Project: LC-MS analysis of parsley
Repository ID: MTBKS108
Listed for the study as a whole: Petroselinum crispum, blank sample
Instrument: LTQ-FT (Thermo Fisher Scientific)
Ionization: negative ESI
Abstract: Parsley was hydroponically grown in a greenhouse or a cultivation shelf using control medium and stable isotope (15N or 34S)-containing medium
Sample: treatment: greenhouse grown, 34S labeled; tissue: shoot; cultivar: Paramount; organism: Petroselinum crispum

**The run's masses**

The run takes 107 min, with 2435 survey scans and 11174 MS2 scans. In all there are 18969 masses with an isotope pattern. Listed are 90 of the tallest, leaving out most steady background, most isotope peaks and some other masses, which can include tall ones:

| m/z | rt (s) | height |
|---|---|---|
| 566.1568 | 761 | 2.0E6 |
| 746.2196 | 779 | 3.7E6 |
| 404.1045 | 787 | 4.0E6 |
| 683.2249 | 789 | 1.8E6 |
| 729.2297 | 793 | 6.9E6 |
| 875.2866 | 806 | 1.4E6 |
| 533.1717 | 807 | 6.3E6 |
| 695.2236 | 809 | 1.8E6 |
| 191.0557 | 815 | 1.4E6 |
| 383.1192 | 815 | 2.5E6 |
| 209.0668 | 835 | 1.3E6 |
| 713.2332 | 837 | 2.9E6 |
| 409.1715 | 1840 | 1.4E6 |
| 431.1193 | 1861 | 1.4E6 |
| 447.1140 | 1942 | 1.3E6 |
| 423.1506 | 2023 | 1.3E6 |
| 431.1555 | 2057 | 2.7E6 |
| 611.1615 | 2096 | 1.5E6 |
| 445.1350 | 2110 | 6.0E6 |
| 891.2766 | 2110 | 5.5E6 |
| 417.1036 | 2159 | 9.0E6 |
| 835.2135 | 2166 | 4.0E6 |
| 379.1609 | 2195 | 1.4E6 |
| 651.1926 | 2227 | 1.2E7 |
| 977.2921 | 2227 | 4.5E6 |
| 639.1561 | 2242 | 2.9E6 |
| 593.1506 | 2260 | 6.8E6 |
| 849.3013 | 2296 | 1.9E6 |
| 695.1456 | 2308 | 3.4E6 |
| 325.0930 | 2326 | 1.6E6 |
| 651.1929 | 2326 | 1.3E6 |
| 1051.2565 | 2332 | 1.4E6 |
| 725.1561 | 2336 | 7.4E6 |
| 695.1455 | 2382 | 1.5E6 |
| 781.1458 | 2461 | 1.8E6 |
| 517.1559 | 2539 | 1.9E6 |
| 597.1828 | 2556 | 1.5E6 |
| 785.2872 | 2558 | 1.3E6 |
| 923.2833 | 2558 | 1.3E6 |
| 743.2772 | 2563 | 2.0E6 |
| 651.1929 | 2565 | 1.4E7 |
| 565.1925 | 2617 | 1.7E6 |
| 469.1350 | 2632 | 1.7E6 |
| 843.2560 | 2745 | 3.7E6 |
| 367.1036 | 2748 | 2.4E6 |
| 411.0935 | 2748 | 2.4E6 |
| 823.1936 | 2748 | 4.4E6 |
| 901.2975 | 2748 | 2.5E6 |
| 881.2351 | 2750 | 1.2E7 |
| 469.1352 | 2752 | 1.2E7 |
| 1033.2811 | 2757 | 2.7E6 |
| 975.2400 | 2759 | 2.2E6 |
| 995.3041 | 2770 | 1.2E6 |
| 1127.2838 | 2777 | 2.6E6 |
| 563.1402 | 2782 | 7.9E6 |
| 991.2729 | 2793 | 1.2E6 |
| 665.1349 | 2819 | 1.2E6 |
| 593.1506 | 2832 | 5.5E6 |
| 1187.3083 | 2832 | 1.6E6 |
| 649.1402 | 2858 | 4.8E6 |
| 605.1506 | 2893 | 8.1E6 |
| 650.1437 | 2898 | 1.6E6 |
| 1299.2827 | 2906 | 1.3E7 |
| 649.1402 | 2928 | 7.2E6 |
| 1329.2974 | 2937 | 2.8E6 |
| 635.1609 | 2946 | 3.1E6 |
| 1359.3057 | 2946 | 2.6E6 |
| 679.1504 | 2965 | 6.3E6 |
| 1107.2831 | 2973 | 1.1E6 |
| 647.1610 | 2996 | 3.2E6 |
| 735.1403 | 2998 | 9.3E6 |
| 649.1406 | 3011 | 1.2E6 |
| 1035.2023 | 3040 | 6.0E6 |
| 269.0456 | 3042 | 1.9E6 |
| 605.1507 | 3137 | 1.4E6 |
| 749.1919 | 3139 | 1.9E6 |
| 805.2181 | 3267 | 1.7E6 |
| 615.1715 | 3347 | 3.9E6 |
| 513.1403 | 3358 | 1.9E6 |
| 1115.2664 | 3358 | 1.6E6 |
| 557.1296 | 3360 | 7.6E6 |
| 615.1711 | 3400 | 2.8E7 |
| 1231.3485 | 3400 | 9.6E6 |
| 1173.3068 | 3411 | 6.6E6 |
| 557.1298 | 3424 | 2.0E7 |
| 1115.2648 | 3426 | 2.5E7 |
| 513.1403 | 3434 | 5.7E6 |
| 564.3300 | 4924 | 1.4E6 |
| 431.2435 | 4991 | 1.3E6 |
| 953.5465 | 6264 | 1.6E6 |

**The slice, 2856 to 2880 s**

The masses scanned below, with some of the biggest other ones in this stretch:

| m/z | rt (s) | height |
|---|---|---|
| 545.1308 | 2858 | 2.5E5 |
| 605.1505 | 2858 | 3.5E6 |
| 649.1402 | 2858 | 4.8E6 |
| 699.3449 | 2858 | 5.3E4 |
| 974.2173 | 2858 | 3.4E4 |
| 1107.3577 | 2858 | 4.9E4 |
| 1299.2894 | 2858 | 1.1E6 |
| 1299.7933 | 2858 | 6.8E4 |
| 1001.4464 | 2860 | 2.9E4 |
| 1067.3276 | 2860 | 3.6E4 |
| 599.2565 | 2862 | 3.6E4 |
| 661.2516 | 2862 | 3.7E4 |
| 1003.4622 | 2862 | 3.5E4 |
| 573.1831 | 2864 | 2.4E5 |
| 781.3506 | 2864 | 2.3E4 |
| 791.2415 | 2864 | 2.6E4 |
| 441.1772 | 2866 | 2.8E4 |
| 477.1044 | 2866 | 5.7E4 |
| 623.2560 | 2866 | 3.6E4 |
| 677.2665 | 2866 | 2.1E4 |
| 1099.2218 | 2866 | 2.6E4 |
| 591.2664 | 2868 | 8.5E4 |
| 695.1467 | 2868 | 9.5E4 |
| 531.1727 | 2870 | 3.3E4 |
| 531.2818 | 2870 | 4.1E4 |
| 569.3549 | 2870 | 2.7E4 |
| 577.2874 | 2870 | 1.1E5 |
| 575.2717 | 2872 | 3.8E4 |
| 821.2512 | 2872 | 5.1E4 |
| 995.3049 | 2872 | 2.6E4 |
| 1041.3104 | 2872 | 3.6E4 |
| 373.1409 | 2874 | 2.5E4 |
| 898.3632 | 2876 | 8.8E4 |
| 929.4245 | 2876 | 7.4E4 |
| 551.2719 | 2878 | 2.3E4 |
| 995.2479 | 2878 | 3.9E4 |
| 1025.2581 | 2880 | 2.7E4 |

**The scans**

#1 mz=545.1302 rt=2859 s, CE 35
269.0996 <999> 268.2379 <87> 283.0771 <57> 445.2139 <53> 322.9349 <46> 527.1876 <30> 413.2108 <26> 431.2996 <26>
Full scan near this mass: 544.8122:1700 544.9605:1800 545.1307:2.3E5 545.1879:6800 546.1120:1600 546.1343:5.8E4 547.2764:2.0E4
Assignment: Composition C26H25O13-; not identified further. This ion alone may not settle the call.

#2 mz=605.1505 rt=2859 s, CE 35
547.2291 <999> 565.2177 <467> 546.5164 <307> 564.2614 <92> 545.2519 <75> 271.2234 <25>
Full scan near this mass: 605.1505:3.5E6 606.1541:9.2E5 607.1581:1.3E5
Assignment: Tentative composition C28H29O15-. Much of the strong signal is not assigned to this ion.

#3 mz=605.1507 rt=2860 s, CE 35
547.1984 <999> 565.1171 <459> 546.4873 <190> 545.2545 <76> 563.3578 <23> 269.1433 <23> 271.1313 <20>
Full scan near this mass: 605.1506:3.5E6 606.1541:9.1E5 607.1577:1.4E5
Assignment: Tentative composition C28H29O15-. Much of the strong signal is not assigned to this ion.

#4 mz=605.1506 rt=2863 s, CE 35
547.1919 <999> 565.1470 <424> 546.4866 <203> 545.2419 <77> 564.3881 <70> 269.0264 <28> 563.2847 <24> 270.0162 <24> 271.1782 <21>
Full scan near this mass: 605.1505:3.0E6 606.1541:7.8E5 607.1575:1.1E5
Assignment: Tentative composition C28H29O15-. This scan alone may not settle the call. Much of the strong signal is not assigned to this ion.

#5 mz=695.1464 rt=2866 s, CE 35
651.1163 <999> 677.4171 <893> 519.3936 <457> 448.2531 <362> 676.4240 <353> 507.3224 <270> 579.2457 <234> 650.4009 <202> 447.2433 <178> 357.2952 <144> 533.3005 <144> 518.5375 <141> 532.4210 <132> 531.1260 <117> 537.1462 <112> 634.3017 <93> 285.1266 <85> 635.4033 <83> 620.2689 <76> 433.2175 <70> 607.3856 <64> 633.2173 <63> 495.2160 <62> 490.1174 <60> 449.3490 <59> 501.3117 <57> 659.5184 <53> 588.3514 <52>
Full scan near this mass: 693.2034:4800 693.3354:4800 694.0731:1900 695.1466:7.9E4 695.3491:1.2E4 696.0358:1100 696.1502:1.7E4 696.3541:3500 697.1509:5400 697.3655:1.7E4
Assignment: Tentative composition C30H31O19-. This scan alone may not settle the call. Much of the strong signal is not assigned to this ion.

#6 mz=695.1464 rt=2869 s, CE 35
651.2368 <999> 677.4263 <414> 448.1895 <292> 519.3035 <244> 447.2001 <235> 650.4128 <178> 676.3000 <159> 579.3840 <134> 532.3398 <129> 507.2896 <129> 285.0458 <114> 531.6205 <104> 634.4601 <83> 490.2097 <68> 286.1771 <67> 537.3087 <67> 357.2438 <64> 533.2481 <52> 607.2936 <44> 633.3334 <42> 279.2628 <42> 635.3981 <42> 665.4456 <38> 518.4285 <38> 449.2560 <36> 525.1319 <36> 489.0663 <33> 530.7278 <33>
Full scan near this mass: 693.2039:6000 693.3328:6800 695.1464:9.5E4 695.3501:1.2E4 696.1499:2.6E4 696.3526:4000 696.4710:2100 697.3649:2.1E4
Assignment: Tentative composition C30H31O19-. This scan alone may not settle the call. Much of the strong signal is not assigned to this ion.

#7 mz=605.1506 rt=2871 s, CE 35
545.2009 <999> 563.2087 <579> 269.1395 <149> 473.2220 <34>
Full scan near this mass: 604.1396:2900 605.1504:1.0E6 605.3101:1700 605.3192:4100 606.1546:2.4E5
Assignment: Composition C28H29O15-; not identified further. This scan alone may not settle the call. Much of the strong signal is not assigned to this ion.

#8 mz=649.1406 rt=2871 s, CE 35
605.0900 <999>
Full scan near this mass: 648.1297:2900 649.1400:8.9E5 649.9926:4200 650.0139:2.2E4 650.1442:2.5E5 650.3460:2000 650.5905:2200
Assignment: Tentative composition C29H29O17-. This scan alone may not settle the call. Much of the strong signal is not assigned to this ion.

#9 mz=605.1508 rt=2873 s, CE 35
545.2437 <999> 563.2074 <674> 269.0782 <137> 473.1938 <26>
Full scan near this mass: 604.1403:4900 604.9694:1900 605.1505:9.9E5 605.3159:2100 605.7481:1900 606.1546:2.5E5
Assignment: Composition C28H29O15-; not identified further. This scan alone may not settle the call. Much of the strong signal is not assigned to this ion.

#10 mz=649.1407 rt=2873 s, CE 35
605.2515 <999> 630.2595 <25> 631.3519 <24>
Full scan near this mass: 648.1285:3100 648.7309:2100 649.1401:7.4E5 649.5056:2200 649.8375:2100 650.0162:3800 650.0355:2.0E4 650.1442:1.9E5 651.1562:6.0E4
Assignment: Tentative composition C29H29O17-. This ion alone may not settle the call. Much of the strong signal is not assigned to this ion.

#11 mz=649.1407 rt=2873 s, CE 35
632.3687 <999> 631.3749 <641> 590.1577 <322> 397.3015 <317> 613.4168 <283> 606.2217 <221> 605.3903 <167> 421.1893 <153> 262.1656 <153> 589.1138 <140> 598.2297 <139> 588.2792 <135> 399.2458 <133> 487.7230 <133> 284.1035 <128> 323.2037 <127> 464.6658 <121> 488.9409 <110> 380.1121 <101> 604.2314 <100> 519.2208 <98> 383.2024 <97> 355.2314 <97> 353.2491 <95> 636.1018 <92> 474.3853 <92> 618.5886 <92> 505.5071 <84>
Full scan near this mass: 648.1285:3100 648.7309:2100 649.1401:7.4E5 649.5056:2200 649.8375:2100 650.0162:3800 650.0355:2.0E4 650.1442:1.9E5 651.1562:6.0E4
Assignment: Tentative composition C29H29O17-. This ion alone may not settle the call. Much of the strong signal is not assigned to this ion.

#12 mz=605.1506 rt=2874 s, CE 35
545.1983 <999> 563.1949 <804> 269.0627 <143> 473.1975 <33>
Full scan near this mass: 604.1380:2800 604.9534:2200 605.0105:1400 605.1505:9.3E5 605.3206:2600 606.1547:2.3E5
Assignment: Composition C28H29O15-; not identified further. This scan alone may not settle the call. Much of the strong signal is not assigned to this ion.

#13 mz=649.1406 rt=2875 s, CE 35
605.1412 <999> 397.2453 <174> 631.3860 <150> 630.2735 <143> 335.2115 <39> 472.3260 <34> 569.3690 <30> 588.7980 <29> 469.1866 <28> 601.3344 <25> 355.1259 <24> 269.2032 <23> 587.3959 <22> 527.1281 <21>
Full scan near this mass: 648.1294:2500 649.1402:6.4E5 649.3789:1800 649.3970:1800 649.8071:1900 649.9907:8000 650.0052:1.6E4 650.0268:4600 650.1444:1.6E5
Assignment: Tentative composition C29H29O17-. This ion alone may not settle the call.

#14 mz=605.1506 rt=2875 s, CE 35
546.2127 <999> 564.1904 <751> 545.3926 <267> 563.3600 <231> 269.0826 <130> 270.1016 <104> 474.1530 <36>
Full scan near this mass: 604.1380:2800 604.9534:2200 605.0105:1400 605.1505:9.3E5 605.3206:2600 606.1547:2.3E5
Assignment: Tentative composition C28H29O15-. Much of the strong signal is not assigned to this ion.

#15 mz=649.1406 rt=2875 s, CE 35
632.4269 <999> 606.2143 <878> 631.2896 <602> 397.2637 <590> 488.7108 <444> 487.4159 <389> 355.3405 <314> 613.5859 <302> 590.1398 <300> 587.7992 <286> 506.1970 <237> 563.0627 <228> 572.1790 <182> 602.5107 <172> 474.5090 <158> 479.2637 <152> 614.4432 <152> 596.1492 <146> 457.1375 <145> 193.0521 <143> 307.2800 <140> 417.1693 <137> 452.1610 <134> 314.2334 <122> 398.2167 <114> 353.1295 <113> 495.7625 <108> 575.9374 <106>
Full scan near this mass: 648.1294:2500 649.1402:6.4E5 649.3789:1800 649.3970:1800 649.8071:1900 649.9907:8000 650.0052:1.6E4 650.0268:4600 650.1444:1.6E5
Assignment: Tentative composition C29H29O17-. This ion alone may not settle the call. Much of the strong signal is not assigned to this ion.

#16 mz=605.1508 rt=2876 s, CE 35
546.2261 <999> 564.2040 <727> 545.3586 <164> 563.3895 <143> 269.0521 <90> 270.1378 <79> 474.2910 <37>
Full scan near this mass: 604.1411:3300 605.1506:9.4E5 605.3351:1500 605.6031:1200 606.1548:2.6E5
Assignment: Composition C28H29O15-; not identified further. This scan alone may not settle the call. Much of the strong signal is not assigned to this ion.

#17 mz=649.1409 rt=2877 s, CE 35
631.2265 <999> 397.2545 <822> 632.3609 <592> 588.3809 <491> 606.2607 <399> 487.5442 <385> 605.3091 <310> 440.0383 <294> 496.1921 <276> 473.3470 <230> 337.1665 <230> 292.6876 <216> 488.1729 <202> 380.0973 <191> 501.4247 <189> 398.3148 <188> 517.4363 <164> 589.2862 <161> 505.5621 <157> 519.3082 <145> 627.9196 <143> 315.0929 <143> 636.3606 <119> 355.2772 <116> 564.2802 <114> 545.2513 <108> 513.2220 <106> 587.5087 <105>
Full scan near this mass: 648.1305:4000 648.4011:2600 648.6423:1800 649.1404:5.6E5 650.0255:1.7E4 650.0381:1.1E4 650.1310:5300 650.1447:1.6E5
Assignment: Tentative composition C29H29O17-. This ion alone may not settle the call. Much of the strong signal is not assigned to this ion.

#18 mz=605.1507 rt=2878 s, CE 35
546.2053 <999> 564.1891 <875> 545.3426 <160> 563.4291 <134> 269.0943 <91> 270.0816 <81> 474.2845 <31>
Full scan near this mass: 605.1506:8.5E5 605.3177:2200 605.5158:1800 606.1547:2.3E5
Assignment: Tentative composition C28H29O15-. This scan alone may not settle the call. Much of the strong signal is not assigned to this ion.

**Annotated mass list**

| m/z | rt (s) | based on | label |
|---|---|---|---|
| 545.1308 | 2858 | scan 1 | probably C26H25O13- |
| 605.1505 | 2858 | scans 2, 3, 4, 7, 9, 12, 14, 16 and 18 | tentatively C28H29O15- (the spectrum may be mixed) |
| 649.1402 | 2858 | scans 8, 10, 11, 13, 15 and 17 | tentatively C29H29O17- (the spectrum may be mixed) |
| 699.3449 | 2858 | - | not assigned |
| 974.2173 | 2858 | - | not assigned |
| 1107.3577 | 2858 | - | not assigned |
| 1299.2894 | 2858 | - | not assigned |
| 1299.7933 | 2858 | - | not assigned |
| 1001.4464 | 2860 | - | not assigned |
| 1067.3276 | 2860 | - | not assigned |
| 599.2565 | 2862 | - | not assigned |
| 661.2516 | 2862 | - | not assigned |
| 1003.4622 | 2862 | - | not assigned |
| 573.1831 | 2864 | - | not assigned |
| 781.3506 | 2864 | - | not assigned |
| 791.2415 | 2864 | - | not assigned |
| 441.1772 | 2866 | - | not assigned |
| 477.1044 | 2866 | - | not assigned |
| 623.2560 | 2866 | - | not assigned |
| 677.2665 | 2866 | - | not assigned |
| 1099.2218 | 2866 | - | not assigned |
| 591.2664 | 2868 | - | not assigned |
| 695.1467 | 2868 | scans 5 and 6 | tentatively C30H31O19- (the spectrum may be mixed) |
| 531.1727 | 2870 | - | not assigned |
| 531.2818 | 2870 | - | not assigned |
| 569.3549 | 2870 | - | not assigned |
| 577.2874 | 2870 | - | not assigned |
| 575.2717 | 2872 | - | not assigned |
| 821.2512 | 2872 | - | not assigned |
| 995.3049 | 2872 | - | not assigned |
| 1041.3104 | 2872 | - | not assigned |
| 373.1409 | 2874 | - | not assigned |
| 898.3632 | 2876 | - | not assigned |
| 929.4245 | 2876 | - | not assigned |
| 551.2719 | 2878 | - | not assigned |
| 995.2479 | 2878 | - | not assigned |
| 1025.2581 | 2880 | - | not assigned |